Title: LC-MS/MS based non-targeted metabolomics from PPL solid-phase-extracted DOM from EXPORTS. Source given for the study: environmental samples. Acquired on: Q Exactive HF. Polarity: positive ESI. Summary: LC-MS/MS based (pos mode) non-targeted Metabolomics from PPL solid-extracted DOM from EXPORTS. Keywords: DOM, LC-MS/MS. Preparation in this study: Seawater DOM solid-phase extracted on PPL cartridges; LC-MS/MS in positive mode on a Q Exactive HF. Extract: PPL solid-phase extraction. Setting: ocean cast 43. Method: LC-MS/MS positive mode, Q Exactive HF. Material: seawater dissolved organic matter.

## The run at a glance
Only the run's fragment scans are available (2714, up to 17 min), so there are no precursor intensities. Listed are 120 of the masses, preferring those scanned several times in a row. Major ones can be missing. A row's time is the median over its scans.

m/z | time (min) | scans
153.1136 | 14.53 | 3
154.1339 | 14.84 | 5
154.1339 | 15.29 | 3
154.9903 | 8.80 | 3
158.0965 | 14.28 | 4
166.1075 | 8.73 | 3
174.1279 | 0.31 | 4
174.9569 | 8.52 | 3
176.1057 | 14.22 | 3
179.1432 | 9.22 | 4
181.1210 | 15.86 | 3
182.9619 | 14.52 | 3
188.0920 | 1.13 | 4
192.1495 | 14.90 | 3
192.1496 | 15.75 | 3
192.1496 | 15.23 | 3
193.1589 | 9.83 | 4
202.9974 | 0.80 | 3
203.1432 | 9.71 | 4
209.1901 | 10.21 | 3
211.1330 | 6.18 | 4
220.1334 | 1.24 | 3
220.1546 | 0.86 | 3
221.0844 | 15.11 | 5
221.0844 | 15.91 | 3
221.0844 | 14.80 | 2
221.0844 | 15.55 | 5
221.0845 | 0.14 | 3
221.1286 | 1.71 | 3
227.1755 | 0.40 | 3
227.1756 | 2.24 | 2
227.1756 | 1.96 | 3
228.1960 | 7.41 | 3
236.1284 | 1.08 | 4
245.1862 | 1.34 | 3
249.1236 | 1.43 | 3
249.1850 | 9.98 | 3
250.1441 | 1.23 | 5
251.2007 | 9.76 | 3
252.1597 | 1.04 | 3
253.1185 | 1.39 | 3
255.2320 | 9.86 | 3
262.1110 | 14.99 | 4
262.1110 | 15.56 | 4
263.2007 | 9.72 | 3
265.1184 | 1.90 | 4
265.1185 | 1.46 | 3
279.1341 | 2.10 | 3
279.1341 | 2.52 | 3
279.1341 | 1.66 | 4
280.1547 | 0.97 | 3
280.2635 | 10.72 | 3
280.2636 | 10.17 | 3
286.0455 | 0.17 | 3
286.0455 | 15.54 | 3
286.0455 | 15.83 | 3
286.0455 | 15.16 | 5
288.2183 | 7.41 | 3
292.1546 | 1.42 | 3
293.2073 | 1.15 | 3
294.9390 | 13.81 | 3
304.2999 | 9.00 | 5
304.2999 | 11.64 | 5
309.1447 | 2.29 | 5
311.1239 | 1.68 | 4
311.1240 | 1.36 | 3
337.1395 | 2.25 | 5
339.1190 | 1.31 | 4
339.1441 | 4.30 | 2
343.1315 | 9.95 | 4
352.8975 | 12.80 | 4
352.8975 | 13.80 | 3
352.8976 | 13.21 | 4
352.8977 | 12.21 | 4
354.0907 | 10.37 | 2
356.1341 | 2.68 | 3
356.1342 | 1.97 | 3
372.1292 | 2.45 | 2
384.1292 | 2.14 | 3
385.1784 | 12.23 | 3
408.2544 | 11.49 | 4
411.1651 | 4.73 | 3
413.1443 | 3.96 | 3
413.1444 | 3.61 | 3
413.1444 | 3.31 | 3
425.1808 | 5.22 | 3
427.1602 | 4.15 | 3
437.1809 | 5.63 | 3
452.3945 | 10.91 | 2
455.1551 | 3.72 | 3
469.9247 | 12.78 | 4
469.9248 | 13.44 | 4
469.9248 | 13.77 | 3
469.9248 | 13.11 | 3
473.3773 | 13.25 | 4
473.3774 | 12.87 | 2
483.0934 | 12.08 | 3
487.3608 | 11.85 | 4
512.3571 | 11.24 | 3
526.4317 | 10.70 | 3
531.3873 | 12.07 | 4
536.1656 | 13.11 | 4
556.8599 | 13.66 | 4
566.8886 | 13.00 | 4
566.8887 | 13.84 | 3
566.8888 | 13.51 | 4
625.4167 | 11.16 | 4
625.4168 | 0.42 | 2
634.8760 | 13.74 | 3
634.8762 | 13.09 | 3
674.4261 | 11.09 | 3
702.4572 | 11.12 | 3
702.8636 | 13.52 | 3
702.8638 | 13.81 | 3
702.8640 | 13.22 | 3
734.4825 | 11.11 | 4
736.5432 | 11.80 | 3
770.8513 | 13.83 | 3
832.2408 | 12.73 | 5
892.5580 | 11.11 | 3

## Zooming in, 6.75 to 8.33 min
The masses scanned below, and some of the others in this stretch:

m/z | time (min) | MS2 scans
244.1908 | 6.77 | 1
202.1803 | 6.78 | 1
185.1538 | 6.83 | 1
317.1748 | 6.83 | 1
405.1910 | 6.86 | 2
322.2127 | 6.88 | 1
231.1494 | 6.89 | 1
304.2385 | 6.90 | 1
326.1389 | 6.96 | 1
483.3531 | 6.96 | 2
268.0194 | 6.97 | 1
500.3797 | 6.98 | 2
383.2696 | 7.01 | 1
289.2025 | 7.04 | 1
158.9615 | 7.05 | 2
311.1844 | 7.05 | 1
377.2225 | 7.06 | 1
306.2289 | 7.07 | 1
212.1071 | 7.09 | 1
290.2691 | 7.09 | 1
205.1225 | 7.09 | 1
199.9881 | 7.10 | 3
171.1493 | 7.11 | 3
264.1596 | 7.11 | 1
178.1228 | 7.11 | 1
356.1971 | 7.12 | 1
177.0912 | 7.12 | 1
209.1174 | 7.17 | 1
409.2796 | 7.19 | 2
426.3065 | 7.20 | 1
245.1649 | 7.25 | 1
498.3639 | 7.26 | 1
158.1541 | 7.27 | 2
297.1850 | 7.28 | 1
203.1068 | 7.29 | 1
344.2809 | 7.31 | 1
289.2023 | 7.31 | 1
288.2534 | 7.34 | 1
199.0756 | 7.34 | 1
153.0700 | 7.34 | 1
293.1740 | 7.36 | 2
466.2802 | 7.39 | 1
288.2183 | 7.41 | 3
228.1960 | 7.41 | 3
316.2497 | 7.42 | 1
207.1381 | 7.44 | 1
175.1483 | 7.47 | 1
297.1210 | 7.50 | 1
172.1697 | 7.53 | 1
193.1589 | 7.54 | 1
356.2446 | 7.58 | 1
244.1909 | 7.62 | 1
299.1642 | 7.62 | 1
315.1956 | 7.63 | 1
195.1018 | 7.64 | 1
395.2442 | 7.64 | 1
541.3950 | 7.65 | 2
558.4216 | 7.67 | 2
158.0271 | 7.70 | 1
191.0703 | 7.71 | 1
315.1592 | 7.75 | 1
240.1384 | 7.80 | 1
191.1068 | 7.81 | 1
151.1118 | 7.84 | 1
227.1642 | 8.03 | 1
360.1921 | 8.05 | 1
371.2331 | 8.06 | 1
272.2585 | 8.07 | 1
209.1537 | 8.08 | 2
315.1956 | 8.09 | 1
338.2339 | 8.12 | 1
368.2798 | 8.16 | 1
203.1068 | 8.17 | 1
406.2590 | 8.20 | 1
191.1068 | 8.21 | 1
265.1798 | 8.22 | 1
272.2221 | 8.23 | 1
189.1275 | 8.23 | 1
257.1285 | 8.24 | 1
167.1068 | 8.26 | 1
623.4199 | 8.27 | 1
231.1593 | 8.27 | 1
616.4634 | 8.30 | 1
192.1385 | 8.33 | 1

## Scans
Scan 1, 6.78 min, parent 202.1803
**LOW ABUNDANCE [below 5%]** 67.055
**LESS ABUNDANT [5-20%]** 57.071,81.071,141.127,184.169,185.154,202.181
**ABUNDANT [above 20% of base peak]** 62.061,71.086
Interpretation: Mass differences fit NH3 to 185.154. Peaks explained: 71.086 C5H11+, 62.061 C2H8NO+, 57.071 C4H9+. Tentatively N-(2-hydroxyethyl)nonanamide, CCCCCCCCC(=O)NCCO (C11H23NO2, [M+H]+). Confidence 0.68. Class: Organonitrogen compounds.
Ranked candidates for C11H23NO2 [M+H]+: N-(2-hydroxyethyl)nonanamide, CCCCCCCCC(=O)NCCO 0.68; other 0.32

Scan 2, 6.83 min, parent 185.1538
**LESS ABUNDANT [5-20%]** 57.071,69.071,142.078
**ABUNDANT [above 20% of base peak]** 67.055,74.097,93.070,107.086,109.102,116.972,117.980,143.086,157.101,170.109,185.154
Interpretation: Comes out with scan 1, and together they fit one molecule, C11H23NO2, as [M+H]+ there and [M+H-NH3]+ here. The ion is then C11H21O2+.

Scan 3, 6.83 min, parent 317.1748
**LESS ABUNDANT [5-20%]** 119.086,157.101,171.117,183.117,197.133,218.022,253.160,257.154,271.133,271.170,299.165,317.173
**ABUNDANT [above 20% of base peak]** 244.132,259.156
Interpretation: Mass differences fit H2O to 299.165, CH2O2 to 271.170, C2H6O to 271.133, C2H4O2 to 257.154. Fragments: 299.165 C19H23O3+, 271.170 C18H23O2+, 257.154 C17H21O2+, 157.101 C12H13+. Likely formula C19H24O4 ([M+H]+, ion C19H25O4+). Some main peaks are unassigned, so the spectrum may be mixed.

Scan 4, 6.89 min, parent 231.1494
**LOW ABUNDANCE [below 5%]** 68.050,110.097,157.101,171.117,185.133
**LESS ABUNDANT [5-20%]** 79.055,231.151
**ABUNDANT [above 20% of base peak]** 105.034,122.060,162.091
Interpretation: Fragments: 162.091 C10H12NO+, 122.060 C7H8NO+, 105.034 C7H5O+, 79.055 C6H7+, 68.050 C4H6N+. Likely formula C14H18N2O ([M+H]+, ion C14H19N2O+). Confidence 0.96. Class: Benzene and substituted derivatives.

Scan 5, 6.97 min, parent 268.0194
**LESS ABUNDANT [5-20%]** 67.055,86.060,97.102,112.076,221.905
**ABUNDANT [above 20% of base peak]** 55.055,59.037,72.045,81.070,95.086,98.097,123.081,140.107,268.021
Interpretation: Fragments with one fitting formula: 67.055 C5H7+.

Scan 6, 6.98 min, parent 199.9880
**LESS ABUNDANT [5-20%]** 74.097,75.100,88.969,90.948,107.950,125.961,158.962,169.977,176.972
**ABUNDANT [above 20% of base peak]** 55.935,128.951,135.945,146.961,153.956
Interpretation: Likely inorganic or metal-containing ion. Confidence 0.80.

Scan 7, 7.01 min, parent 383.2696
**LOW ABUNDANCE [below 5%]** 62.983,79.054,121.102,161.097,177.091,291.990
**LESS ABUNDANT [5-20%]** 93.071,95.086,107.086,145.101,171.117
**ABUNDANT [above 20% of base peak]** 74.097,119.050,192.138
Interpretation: Fragments: 192.138 C12H18NO+, 171.117 C13H15+, 145.101 C11H13+, 119.050 C8H7O+, 107.086 C8H11+, 74.097 C4H12N+. Ion formula C24H35N2O2+; adduct and structure open. Confidence 0.99. Class: Benzene and substituted derivatives.

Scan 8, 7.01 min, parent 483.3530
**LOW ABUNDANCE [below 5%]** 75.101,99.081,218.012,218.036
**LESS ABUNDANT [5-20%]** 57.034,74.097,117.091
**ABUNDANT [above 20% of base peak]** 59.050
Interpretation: Level 2: PPG (8) | C24H50O9 | [M+H]+ | CC(O)COC(C)COC(C)COC(C)COC(C)COC(C)COC(C)COC(C)CO. Belongs to Organic oxygen compounds > Organooxygen compounds.

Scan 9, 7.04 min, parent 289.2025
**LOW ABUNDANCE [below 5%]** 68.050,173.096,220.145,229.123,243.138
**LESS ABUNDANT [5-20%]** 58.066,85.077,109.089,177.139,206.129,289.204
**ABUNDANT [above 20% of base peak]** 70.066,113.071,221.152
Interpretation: Fragments with one fitting formula: 113.071 C5H9N2O+, 85.077 C4H9N2+, 70.066 C4H8N+. Formula candidates: C16H25N4O+ 0.49.

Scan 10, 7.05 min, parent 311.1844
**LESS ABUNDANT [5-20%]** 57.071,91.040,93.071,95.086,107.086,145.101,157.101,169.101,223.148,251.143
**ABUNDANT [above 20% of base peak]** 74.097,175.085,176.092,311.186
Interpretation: Fragments with one fitting formula: 157.101 C12H13+, 145.101 C11H13+, 107.086 C8H11+, 95.086 C7H11+, 93.071 C7H9+.

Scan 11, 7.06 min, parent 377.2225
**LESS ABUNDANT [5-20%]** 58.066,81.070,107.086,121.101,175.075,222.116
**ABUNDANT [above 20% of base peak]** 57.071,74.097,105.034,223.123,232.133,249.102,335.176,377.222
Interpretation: Mass differences fit C3H6 to 335.176. Tentative composition C24H29N2O2+. This scan alone may not settle the call. Confidence 0.86.

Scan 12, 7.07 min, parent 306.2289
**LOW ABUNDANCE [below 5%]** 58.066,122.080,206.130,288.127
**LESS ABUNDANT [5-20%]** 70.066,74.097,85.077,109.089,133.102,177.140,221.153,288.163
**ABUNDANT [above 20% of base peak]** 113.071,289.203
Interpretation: Mass differences fit NH3 to 289.203. Assigned product ions: 289.203 C16H25N4O+, 177.140 C11H17N2+, 113.071 C5H9N2O+, 85.077 C4H9N2+, 74.097 C4H12N+, 70.066 C4H8N+. Tentative composition C16H28N5O+. Confidence 0.62.

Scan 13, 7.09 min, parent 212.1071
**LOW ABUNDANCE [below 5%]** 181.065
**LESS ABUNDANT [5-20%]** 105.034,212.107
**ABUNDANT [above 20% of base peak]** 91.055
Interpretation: Ion formula C14H14NO+; adduct and structure open. Confidence 1.00. Class: Benzene and substituted derivatives.

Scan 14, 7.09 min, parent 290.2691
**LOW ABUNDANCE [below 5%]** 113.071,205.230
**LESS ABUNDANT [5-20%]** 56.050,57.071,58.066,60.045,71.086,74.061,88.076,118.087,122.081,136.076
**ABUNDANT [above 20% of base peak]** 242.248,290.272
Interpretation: Fragments with one fitting formula: 122.081 C4H12NO3+, 118.087 C5H12NO2+, 88.076 C4H10NO+, 74.061 C3H8NO+, 56.050 C3H6N+.

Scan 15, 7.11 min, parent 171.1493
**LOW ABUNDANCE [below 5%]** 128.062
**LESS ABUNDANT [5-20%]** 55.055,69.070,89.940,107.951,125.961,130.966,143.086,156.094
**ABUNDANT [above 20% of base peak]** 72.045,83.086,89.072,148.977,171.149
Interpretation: Likely formula C9H18N2O ([M+H]+, ion C9H19N2O+). Confidence 0.87.
Ranked candidates for C9H18N2O [M+H]+: 3-Cyclohexyl-1,1-dimethylurea, CN(C)C(=O)NC1CCCCC1 0.49; other 0.51

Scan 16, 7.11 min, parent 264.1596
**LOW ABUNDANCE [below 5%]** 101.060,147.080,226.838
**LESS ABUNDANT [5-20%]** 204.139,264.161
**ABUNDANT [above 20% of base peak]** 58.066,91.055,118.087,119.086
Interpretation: Likely formula C15H21NO3 ([M+H]+, ion C15H22NO3+). Confidence 0.97.
Ranked candidates for C15H21NO3 [M+H]+: methyl 2-[(2-methyl-3-phenylpropanoyl)amino]butanoate, CCC(NC(=O)C(C)Cc1ccccc1)C(=O)OC 0.10; other 0.90

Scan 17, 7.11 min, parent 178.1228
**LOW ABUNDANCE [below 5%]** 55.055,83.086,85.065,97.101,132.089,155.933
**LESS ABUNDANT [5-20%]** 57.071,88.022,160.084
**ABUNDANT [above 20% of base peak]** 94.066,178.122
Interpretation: Assigned product ions: 94.066 C6H8N+, 85.065 C5H9O+, 83.086 C6H11+, 57.071 C4H9+. Likely formula C11H15NO ([M+H]+, ion C11H16NO+). Confidence 0.97.
Ranked candidates for C11H15NO [M+H]+: N-phenylpentanamide, CCCCC(=O)Nc1ccccc1 0.07; 3-methyl-N-phenylbutanamide, CC(C)CC(=O)Nc1ccccc1 0.05; other 0.88

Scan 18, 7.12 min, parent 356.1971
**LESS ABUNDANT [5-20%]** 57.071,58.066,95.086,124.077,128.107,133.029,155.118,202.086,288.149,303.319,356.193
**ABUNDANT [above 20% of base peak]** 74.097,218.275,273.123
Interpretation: Fragments with one fitting formula: 128.107 C7H14NO+, 95.086 C7H11+, 74.097 C4H12N+. Formula candidates: C20H26N3O3+ 0.19.

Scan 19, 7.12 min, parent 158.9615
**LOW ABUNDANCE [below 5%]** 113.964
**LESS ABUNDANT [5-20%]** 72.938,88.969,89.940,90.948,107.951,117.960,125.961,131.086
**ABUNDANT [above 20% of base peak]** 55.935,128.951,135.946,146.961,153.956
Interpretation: Likely salt cluster ion. Confidence 0.80.

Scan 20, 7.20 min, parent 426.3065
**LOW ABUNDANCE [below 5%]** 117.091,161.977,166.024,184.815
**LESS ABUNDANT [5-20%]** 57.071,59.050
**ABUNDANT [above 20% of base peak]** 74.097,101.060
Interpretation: Tentative composition C20H44NO8+. Another ion of the same compound would help confirm this. Confidence 0.71.

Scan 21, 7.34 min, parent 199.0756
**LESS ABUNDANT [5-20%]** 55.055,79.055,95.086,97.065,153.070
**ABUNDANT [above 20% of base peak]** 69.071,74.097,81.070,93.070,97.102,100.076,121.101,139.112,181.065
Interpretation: Mass differences fit H2O to 181.065, CH2O2 to 153.070. Assigned product ions: 181.065 C13H9O+, 153.070 C12H9+, 79.055 C6H7+. Likely formula C13H10O2 ([M+H]+, ion C13H11O2+).

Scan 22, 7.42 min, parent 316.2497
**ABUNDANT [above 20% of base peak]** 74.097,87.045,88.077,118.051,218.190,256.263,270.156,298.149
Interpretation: Fragments with one fitting formula: 118.051 C4H8NO3+, 87.045 C4H7O2+.

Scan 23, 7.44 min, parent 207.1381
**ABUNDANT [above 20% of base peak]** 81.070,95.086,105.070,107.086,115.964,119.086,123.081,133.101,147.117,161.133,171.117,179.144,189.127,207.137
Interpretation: Mass differences fit H2O to 189.127, CO to 179.144, CH2O2 to 161.133, C2H4O2 to 147.117. Fragments with one fitting formula: 161.133 C12H17+, 133.101 C10H13+, 119.086 C9H11+, 107.086 C8H11+, 81.070 C6H9+.

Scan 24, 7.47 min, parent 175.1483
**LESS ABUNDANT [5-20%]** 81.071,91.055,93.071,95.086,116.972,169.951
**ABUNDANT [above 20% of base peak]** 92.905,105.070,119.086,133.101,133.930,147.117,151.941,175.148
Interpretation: Mass differences fit C2H4 to 147.117, C3H6 to 133.101, C4H8 to 119.086. Ion formula C13H19+; adduct and structure open. Possibly formed in the source.

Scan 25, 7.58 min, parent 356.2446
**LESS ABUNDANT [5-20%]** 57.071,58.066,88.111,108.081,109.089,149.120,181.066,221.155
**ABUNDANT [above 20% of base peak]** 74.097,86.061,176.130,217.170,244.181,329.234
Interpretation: Mass differences fit HCN to 329.234. Fragments with one fitting formula: 108.081 C7H10N+, 86.061 C4H8NO+, 74.097 C4H12N+.

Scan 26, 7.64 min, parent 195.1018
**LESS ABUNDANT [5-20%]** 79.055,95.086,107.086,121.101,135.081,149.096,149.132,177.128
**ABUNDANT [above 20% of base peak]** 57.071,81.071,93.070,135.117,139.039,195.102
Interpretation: Mass differences fit C4H8 to 139.039, C2H2O3 to 121.101. Peaks explained: 93.070 C7H9+, 81.071 C6H9+, 57.071 C4H9+. Likely formula C11H14O3 ([M+H]+, ion C11H15O3+). Confidence 0.90.

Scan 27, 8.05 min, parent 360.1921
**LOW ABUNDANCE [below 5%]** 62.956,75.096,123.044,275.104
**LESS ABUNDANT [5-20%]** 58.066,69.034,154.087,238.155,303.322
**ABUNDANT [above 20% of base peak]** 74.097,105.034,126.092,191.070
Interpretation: Fragment formulas: 191.070 C11H11O3+, 105.034 C7H5O+. Tentative composition C19H26N3O4+. Confidence 0.58.

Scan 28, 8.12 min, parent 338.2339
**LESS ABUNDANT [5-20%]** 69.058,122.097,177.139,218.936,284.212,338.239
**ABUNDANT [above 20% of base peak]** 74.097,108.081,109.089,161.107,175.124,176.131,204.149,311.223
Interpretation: Mass differences fit HCN to 311.223. Fragments with one fitting formula: 161.107 C10H13N2+, 122.097 C8H12N+, 108.081 C7H10N+, 74.097 C4H12N+.

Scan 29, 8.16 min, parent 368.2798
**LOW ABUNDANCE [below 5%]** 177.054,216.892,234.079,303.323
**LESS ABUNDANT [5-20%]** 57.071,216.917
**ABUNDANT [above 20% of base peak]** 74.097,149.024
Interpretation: Fragments: 149.024 C8H5O3+, 74.097 C4H12N+. Tentative composition C21H38NO4+. Confidence 0.85.

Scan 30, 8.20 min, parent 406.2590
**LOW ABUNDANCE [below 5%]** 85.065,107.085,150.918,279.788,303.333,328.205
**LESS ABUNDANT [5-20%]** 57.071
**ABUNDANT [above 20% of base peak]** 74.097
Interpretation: Fragments with one fitting formula: 74.097 C4H12N+. Formula candidates: C23H36NO5+ 0.64.

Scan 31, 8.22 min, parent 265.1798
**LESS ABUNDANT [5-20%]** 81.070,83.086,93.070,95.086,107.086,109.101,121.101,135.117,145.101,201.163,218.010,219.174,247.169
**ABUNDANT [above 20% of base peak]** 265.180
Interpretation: Mass differences fit H2O to 247.169, CH2O2 to 219.174. Ion formula C16H25O3+; adduct and structure open. Confidence 0.98.

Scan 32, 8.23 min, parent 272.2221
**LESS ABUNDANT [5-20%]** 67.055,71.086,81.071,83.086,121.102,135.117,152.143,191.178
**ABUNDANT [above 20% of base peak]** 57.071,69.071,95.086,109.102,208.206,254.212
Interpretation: Likely formula C15H29NO3 ([M+H]+, ion C15H30NO3+). Confidence 0.93.
Ranked candidates for C15H29NO3 [M+H]+: 15-amino-15-oxopentadecanoic acid, NC(=O)CCCCCCCCCCCCCC(=O)O (in silico) 0.16; other 0.84

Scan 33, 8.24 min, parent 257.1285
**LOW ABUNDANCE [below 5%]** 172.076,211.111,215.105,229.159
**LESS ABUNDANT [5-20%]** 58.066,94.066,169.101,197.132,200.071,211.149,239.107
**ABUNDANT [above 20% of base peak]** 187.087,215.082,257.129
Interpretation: Assigned product ions: 215.082 C12H11N2O2+, 187.087 C11H11N2O+, 58.066 C3H8N+. Ion formula C15H17N2O2+; adduct and structure open. Confidence 0.99.

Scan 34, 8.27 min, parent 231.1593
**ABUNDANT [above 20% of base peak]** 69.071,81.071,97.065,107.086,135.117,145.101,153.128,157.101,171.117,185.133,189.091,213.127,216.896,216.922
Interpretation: Likely formula C12H22O4 ([M+H]+, ion C12H23O4+). Confidence 0.76.
Ranked candidates for C12H22O4 [M+H]+: Dodecanedioic acid, O=C(O)CCCCCCCCCCC(=O)O 0.15; 11-methoxy-11-oxoundecanoic acid, COC(=O)CCCCCCCCCC(=O)O 0.04; other 0.81

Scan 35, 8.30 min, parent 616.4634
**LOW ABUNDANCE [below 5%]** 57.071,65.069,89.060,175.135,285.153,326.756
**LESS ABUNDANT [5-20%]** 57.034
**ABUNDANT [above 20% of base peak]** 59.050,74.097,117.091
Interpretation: Ion formula C30H66NO11+; adduct and structure open. Confidence 0.97. Class: Organooxygen compounds.

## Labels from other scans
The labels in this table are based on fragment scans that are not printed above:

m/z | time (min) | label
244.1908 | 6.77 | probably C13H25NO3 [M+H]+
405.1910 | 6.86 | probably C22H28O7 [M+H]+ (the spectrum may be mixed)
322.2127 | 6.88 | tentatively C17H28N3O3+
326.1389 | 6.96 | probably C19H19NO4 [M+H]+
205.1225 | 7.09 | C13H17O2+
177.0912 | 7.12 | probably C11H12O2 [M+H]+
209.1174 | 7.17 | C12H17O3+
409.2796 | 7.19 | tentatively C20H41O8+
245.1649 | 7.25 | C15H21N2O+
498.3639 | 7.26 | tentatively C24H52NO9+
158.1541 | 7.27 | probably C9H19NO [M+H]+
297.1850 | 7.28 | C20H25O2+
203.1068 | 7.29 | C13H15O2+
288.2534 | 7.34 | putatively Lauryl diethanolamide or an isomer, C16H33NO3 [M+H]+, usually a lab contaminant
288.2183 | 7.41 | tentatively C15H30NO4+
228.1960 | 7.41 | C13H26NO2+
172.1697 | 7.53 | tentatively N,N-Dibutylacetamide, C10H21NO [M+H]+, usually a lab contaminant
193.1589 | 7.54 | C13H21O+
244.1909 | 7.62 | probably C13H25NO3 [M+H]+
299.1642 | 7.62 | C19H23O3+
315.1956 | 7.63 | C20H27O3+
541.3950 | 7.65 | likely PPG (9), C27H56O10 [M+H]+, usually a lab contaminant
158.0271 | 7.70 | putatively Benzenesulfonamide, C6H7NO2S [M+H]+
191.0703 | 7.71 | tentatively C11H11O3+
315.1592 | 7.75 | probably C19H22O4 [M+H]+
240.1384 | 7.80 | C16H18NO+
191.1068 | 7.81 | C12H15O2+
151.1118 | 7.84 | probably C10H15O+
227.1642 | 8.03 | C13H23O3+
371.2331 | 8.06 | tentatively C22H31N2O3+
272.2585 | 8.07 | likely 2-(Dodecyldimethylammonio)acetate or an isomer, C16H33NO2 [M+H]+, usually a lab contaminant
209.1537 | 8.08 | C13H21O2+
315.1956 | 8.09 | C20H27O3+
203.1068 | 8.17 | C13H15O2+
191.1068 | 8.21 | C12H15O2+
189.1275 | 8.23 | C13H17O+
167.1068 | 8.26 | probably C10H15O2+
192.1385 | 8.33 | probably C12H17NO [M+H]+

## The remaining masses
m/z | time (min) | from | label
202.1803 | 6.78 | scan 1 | tentatively N-(2-hydroxyethyl)nonanamide, C11H23NO2 [M+H]+
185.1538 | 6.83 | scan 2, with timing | probably [M+H-NH3]+ of the molecule that gives 202.1803 (tentatively N-(2-hydroxyethyl)nonanamide)
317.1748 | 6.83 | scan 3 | probably C19H24O4 [M+H]+ (the spectrum may be mixed)
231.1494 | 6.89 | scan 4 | probably C14H18N2O [M+H]+
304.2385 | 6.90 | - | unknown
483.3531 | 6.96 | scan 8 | putatively PPG (8), C24H50O9 [M+H]+, usually a lab contaminant
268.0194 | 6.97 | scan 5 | unknown
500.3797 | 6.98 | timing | probably [M+NH4]+ of the molecule that gives 483.3531 (putatively PPG (8)), usually a lab contaminant
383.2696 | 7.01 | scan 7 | C24H35N2O2+
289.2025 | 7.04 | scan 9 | unknown
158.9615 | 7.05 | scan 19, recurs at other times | probably a salt cluster ion (perhaps background, or a peak's tail)
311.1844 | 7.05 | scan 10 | unknown
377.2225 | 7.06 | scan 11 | tentatively C24H29N2O2+
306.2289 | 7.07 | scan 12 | tentatively C16H28N5O+
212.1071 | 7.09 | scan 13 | C14H14NO+
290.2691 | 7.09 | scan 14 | unknown
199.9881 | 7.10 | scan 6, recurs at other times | probably an inorganic or metal-containing ion (perhaps background, or a peak's tail)
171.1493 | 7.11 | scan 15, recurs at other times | probably C9H18N2O [M+H]+ (perhaps background, or a peak's tail)
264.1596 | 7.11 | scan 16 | probably C15H21NO3 [M+H]+
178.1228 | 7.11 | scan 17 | probably C11H15NO [M+H]+
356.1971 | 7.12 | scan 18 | unknown
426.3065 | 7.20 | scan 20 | tentatively C20H44NO8+
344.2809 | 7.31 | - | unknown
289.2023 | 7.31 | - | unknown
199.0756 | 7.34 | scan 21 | probably C13H10O2 [M+H]+
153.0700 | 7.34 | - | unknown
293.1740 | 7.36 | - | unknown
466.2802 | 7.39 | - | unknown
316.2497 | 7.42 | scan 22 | unknown
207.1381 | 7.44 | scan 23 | unknown
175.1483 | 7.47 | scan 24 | probably C13H19+
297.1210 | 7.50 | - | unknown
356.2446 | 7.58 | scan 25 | unknown
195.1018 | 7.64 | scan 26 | probably C11H14O3 [M+H]+
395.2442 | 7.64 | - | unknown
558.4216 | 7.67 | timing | probably [M+NH4]+ of the molecule that gives 541.3950 (likely PPG (9)), usually a lab contaminant
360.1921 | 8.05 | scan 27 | tentatively C19H26N3O4+
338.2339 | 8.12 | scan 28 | unknown
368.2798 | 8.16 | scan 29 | tentatively C21H38NO4+
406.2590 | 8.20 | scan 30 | unknown
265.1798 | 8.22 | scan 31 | C16H25O3+
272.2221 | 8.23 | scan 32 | probably C15H29NO3 [M+H]+
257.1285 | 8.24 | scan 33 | C15H17N2O2+
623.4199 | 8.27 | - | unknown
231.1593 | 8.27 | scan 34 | probably C12H22O4 [M+H]+
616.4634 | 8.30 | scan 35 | C30H66NO11+

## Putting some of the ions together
- At 6.78 min, 2 masses probably come from one molecule, tentatively N-(2-hydroxyethyl)nonanamide (C11H23NO2): 202.1803 [M+H]+ and 185.1538 [M+H-NH3]+.
- At 6.96 min, 2 masses probably come from one molecule, putatively PPG (8) (C24H50O9), usually a lab contaminant: 483.3531 [M+H]+ and 500.3797 [M+NH4]+.
- At 7.65 min, 2 masses probably come from one molecule, likely PPG (9) (C27H56O10), usually a lab contaminant: 541.3950 [M+H]+ and 558.4216 [M+NH4]+.